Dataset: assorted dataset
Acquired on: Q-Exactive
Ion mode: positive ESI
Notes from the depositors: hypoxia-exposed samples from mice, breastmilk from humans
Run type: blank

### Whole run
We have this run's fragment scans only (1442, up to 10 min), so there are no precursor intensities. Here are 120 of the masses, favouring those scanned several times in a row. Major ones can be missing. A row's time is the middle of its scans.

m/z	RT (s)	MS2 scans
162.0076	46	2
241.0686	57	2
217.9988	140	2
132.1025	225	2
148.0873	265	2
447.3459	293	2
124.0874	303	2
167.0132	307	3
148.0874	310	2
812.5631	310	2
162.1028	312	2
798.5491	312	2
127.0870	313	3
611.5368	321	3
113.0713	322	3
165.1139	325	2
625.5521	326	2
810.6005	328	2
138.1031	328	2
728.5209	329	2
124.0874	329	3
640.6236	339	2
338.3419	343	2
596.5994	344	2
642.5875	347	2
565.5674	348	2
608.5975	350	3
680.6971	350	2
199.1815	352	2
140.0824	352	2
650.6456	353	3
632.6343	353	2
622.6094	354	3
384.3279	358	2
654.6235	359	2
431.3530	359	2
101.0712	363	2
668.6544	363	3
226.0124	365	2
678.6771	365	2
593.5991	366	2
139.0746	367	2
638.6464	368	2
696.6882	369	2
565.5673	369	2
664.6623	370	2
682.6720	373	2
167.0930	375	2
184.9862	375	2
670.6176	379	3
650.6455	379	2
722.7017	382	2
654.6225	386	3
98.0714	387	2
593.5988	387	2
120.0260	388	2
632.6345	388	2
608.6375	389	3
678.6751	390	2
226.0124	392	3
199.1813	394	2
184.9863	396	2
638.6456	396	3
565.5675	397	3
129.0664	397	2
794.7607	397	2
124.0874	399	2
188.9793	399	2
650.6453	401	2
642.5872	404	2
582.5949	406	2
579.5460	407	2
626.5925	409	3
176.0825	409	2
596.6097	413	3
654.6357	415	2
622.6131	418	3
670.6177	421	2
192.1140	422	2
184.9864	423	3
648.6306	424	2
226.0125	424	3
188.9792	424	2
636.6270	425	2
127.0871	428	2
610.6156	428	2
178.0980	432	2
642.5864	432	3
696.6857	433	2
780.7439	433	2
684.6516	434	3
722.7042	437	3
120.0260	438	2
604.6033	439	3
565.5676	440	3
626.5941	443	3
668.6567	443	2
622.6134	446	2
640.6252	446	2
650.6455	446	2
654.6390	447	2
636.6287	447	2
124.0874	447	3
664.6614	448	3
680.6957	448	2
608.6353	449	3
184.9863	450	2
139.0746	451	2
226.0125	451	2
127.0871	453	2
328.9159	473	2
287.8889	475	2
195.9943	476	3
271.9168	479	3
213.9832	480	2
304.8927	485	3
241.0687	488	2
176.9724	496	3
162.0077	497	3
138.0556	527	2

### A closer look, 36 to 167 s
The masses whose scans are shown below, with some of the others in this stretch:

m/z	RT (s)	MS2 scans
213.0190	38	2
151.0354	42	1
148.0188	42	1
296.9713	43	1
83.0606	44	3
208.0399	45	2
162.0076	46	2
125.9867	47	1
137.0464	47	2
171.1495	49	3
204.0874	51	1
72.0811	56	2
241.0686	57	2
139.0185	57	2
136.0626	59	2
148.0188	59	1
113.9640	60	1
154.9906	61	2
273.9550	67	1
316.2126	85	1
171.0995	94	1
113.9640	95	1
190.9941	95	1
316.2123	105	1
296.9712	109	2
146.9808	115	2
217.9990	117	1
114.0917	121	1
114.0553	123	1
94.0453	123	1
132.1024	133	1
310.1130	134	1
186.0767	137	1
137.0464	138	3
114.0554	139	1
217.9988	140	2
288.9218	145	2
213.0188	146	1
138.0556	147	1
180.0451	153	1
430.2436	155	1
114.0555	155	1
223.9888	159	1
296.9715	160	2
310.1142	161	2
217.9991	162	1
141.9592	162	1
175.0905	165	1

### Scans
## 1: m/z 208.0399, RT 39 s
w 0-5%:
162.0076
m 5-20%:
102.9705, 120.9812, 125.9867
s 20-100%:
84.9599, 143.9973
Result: Likely calcium adduct ion: CaC7H10N3O2+. (p = 0.80)

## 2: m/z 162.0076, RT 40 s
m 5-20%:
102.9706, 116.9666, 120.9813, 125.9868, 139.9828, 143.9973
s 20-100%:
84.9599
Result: Likely inorganic or metal-containing ion. (p = 0.80)

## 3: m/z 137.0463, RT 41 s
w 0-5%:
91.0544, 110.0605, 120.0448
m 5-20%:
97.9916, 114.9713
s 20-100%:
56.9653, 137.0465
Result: Ion formula probably C5H5N4O+. This scan alone may not settle the call. Much of the strong signal is not assigned to this ion.

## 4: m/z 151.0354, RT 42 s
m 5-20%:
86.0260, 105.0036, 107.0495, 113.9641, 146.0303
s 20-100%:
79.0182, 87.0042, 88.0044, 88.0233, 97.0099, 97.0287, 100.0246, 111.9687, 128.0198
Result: No confident formula. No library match.

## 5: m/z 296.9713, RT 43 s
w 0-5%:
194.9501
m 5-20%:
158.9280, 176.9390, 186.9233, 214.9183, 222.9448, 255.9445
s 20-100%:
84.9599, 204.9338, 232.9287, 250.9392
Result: Likely inorganic or metal-containing ion. (p = 0.80)

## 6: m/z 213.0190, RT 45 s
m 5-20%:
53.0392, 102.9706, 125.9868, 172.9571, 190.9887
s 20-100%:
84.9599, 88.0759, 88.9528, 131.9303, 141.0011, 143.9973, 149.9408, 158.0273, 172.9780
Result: Likely inorganic or metal-containing ion. (p = 0.80)

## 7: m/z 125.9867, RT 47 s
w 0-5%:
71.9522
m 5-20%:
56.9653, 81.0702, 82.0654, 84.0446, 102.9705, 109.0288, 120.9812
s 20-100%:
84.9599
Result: Likely calcium adduct ion: CaC3H4NO2+. (p = 0.65)

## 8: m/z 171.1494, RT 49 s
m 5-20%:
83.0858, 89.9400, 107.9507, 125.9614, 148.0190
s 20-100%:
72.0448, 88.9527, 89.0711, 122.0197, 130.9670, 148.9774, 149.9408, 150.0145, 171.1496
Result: Ion formula C9H19N2O+; adduct and structure open. Much of the strong signal is not assigned to this ion.

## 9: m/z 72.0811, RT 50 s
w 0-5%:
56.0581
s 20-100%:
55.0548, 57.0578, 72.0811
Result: Ion formula C4H10N+; adduct and structure open. (p = 1.00).
Assigned peaks: 72.0811 C4H10N+ (precursor); 55.0548 C4H7+ loss of NH3

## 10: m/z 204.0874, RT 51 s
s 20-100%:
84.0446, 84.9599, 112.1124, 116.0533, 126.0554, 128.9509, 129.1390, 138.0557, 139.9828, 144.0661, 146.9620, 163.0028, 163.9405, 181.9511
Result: Tentatively N-acetylglucosamine, CC(=O)NC1C(O)OC(CO)C(O)C1O or a related isomer (C8H15NO6, [M+H-H2O]+). Much of the strong signal is not assigned to this ion.

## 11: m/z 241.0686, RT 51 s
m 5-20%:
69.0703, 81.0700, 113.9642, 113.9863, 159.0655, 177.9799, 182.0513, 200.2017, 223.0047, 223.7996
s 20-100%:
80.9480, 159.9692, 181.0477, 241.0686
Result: Tentatively triacetin, CC(=O)OCC(COC(C)=O)OC(C)=O or a related isomer (C9H14O6, [M+Na]+). (p = 0.60).
Assigned peaks: 241.0686 C9H14NaO6+ (precursor); 181.0477 C7H10NaO4+ loss of C2H4O2; 159.0655 C7H11O4+ loss of C2H3NaO2; 81.0700 C6H9+ loss of C3H5NaO6; 69.0703 C5H9+ loss of C4H5NaO6
Candidates for C9H14O6 [M+Na]+, with the chance of each: triacetin, CC(=O)OCC(COC(C)=O)OC(C)=O 39%; dimethyl 3-acetyloxypentanedioate, COC(=O)CC(CC(=O)OC)OC(C)=O 5%; something else 56%

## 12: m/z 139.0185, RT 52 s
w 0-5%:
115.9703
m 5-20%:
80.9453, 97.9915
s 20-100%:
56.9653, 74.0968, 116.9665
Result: Likely calcium adduct ion: CaC4H7N2O+. (p = 0.55)

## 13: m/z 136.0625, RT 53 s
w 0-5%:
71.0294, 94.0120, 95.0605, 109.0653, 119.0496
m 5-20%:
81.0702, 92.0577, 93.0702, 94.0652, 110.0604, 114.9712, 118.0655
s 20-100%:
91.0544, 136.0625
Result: Ion formula probably C5H6N5+.

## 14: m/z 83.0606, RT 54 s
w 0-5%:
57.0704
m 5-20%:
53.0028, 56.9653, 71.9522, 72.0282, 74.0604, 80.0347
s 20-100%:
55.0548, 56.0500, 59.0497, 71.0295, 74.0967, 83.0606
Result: Ion C4H7N2+, likely [M+H]+ of C4H6N2; structure open.

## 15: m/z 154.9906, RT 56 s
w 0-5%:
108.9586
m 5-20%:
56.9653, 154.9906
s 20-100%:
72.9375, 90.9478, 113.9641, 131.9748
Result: Likely inorganic or metal-containing ion. (p = 0.80)

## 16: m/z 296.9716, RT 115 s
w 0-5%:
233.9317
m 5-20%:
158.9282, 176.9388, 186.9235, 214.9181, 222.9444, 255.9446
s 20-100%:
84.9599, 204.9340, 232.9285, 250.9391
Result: Likely inorganic or metal-containing ion. (p = 0.80)

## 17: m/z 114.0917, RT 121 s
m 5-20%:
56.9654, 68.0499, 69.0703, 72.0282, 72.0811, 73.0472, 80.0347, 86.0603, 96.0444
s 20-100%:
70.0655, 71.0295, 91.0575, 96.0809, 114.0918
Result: Ion C6H12NO+, likely [M+H]+ of C6H11NO; structure open.

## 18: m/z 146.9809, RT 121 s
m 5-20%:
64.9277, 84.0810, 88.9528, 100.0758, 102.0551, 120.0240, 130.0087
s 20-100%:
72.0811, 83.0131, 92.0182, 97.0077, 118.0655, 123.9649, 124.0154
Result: No confident formula. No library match.

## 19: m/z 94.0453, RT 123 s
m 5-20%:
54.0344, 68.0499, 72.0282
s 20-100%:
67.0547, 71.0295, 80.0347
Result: No confident formula. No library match.

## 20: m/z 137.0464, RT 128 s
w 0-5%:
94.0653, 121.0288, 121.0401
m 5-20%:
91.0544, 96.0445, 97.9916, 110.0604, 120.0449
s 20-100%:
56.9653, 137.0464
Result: Ion formula probably C5H5N4O+. This scan alone may not settle the call. Much of the strong signal is not assigned to this ion.

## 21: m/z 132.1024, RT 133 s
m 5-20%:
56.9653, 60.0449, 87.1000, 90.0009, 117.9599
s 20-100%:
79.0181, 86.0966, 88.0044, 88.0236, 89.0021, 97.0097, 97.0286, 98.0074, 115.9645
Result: Ion C6H14NO2+, likely [M+H]+ of C6H13NO2; structure open. Much of the strong signal is not assigned to this ion.

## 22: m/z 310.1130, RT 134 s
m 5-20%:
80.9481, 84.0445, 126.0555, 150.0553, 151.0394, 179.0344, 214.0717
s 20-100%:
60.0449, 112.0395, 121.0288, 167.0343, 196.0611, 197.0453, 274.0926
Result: Likely N-acetylneuraminate, CC(=O)NC1C(O)CC(O)(C(=O)O)OC1C(O)C(O)CO or a close isomer (C11H19NO9, [M+H]+). (p = 0.83). Likely class: Organooxygen compounds.
Assigned peaks: 274.0926 C11H16NO7+ loss of 2 H2O; 214.0717 C9H12NO5+; 197.0453 C9H9O5+; 196.0611 C9H10NO4+; 179.0344 C9H7O4+; 167.0343 C8H7O4+; 151.0394 C8H7O3+; 150.0553 C8H8NO2+; 126.0555 C6H8NO2+ loss of C5H12O7; 121.0288 C7H5O2+; 112.0395 C5H6NO2+ loss of C6H14O7; 84.0445 C4H6NO+; 60.0449 C2H6NO+
Candidates for C11H19NO9 [M+H]+, with the chance of each: N-acetylneuraminate, CC(=O)NC1C(O)CC(O)(C(=O)O)OC1C(O)C(O)CO 27%; Aceneuramic acid, CC(=O)NC(C(O)CC(=O)C(=O)O)C(O)C(O)C(O)CO 6%; CC(=O)NC1C(O)CC(O)(C(=O)O)OC(CO)C(O)C1O 5%; something else 62%

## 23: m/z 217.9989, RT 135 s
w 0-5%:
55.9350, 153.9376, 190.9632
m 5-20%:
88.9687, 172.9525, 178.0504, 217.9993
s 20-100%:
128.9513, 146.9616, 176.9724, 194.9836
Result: Likely inorganic or metal-containing ion. (p = 0.80)

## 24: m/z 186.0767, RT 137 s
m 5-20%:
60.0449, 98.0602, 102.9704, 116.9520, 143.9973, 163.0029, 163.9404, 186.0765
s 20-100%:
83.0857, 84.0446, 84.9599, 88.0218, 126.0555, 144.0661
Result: Ion formula C8H12NO4+; adduct and structure open. Another ion of the same compound would help confirm this. Much of the strong signal is not assigned to this ion.

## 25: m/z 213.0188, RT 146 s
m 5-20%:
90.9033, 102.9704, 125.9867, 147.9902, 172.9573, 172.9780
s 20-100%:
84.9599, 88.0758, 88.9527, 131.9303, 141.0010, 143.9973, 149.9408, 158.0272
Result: Likely inorganic or metal-containing ion. (p = 0.80)

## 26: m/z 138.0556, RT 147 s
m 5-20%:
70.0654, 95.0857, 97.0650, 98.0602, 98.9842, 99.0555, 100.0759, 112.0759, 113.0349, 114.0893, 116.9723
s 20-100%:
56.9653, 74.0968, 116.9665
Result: Ion formula C7H8NO2+; adduct and structure open. This scan alone may not settle the call. Much of the strong signal is not assigned to this ion.

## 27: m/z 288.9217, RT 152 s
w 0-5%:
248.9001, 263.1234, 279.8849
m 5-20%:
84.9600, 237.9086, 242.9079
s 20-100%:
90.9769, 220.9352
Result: Likely inorganic or metal-containing ion. (p = 0.80)

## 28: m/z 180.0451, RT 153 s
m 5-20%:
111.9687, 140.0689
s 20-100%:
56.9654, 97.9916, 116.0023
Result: Likely calcium adduct ion: CaC6H10N3O+. (p = 0.52)

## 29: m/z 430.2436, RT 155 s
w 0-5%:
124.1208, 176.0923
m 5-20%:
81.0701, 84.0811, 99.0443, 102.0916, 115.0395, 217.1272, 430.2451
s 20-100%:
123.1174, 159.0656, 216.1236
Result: [M+H]+ of C21H35NO8, probably COC(=O)CCC(=O)OCCN1C(C)(C)CC(OC(=O)CCC(=O)OC)CC1(C)C. (p = 0.78). Likely class: Carboxylic acids and derivatives.
Assigned peaks: 430.2451 C21H36NO8+ (precursor); 216.1236 C10H18NO4+; 176.0923 C7H14NO4+; 159.0656 C7H11O4+ (piece *CCOC(=O)CCC(=O)OC); 123.1174 C9H15+; 115.0395 C5H7O3+ (piece *C(=O)CCC(=O)OC); 102.0916 C5H12NO+; 99.0443 C5H7O2+; 84.0811 C5H10N+ tetrahydropyridinium (piperidine type); 81.0701 C6H9+
Candidates for C21H35NO8 [M+H]+, with the chance of each: COC(=O)CCC(=O)OCCN1C(C)(C)CC(OC(=O)CCC(=O)OC)CC1(C)C 78%; something else 22%

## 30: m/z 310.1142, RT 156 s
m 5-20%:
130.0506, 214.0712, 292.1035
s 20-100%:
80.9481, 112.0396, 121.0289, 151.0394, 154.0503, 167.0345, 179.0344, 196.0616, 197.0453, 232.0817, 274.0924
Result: Likely N-acetylneuraminate, CC(=O)NC1C(O)CC(O)(C(=O)O)OC1C(O)C(O)CO or a close isomer (C11H19NO9, [M+H]+). (p = 0.83). Likely class: Organooxygen compounds.
Assigned peaks: 292.1035 C11H18NO8+ loss of H2O; 274.0924 C11H16NO7+ loss of 2 H2O; 232.0817 C9H14NO6+ loss of C2H6O3; 214.0712 C9H12NO5+; 197.0453 C9H9O5+; 196.0616 C9H10NO4+; 179.0344 C9H7O4+; 167.0345 C8H7O4+; 154.0503 C7H8NO3+; 151.0394 C8H7O3+; 130.0506 C5H8NO3+ loss of C6H12O6; 121.0289 C7H5O2+; 112.0396 C5H6NO2+ loss of C6H14O7
Candidates for C11H19NO9 [M+H]+, with the chance of each: N-acetylneuraminate, CC(=O)NC1C(O)CC(O)(C(=O)O)OC1C(O)C(O)CO 27%; Aceneuramic acid, CC(=O)NC(C(O)CC(=O)C(=O)O)C(O)C(O)C(O)CO 6%; CC(=O)NC1C(O)CC(O)(C(=O)O)OC(CO)C(O)C1O 5%; something else 62%

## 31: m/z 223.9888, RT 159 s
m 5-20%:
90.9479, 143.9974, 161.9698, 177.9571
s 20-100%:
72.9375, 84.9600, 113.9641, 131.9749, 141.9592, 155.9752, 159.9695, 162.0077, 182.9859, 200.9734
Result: Likely inorganic or metal-containing ion. (p = 0.80)

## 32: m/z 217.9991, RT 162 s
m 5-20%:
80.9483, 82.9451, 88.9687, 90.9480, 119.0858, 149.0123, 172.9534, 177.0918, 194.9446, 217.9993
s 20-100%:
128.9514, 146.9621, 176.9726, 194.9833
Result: Likely inorganic or metal-containing ion. (p = 0.80)

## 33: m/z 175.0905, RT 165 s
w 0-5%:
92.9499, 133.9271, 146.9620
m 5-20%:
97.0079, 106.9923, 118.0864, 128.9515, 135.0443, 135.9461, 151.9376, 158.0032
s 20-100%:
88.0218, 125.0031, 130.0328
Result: Mass differences fit C2H7N to 130.0328. No confident formula. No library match.

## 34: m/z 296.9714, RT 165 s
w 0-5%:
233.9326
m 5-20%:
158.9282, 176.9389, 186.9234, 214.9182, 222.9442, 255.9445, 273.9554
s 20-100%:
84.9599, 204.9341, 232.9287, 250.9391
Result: Likely inorganic or metal-containing ion. (p = 0.80)

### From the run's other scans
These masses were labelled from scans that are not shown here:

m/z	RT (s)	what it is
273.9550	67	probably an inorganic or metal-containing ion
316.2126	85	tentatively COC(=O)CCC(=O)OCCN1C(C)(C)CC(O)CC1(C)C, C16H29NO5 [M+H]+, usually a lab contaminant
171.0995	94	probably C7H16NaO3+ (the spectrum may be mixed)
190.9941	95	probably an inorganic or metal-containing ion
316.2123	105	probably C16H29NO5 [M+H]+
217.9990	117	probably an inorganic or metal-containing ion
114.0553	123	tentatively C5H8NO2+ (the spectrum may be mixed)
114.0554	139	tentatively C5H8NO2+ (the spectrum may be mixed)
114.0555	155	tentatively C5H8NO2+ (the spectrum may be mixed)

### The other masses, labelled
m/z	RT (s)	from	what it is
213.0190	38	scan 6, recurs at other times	probably an inorganic or metal-containing ion (perhaps background, or a peak's tail)
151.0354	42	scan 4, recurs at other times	unknown (perhaps background, or a peak's tail)
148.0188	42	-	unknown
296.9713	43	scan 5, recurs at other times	probably an inorganic or metal-containing ion (perhaps background, or a peak's tail)
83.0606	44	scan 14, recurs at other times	probably C4H6N2 [M+H]+ (perhaps background, or a peak's tail)
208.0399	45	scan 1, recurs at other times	probably a calcium adduct ion (perhaps background, or a peak's tail)
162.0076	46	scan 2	probably an inorganic or metal-containing ion
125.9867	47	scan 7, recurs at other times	probably a calcium adduct ion (perhaps background, or a peak's tail)
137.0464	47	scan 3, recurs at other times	tentatively C5H5N4O+ (the spectrum may be mixed) (perhaps background, or a peak's tail)
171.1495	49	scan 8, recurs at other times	probably C9H19N2O+ (the spectrum may be mixed) (perhaps background, or a peak's tail)
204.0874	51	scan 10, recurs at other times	tentatively N-acetylglucosamine or an isomer, C8H15NO6 [M+H-H2O]+ (the spectrum may be mixed) (perhaps background, or a peak's tail)
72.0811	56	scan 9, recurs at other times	C4H10N+ (perhaps background, or a peak's tail)
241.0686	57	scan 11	tentatively triacetin or an isomer, C9H14O6 [M+Na]+
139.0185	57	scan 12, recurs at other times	probably a calcium adduct ion (perhaps background, or a peak's tail)
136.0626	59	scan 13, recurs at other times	tentatively C5H6N5+ (perhaps background, or a peak's tail)
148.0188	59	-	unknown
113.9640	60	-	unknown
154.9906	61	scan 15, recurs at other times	probably an inorganic or metal-containing ion (perhaps background, or a peak's tail)
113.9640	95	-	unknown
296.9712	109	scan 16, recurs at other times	probably an inorganic or metal-containing ion (perhaps background, or a peak's tail)
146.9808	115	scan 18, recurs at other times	unknown (perhaps background, or a peak's tail)
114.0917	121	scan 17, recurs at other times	probably C6H11NO [M+H]+ (perhaps background, or a peak's tail)
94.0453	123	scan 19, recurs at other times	unknown (perhaps background, or a peak's tail)
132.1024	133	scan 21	probably C6H13NO2 [M+H]+ (the spectrum may be mixed)
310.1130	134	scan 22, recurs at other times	likely N-acetylneuraminate or an isomer, C11H19NO9 [M+H]+ (perhaps background, or a peak's tail)
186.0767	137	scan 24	probably C8H12NO4+ (the spectrum may be mixed)
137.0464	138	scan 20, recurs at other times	tentatively C5H5N4O+ (the spectrum may be mixed) (perhaps background, or a peak's tail)
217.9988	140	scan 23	probably an inorganic or metal-containing ion
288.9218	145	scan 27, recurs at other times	probably an inorganic or metal-containing ion (perhaps background, or a peak's tail)
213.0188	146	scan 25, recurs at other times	probably an inorganic or metal-containing ion (perhaps background, or a peak's tail)
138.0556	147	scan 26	probably C7H8NO2+ (the spectrum may be mixed)
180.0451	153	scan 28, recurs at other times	probably a calcium adduct ion (perhaps background, or a peak's tail)
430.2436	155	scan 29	likely COC(=O)CCC(=O)OCCN1C(C)(C)CC(OC(=O)CCC(=O)OC)CC1(C)C, C21H35NO8 [M+H]+, usually a lab contaminant
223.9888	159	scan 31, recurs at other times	probably an inorganic or metal-containing ion (perhaps background, or a peak's tail)
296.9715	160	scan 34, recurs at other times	probably an inorganic or metal-containing ion (perhaps background, or a peak's tail)
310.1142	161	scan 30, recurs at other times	likely N-acetylneuraminate or an isomer, C11H19NO9 [M+H]+ (perhaps background, or a peak's tail)
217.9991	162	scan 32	probably an inorganic or metal-containing ion
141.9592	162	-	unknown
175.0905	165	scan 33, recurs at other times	unknown (perhaps background, or a peak's tail)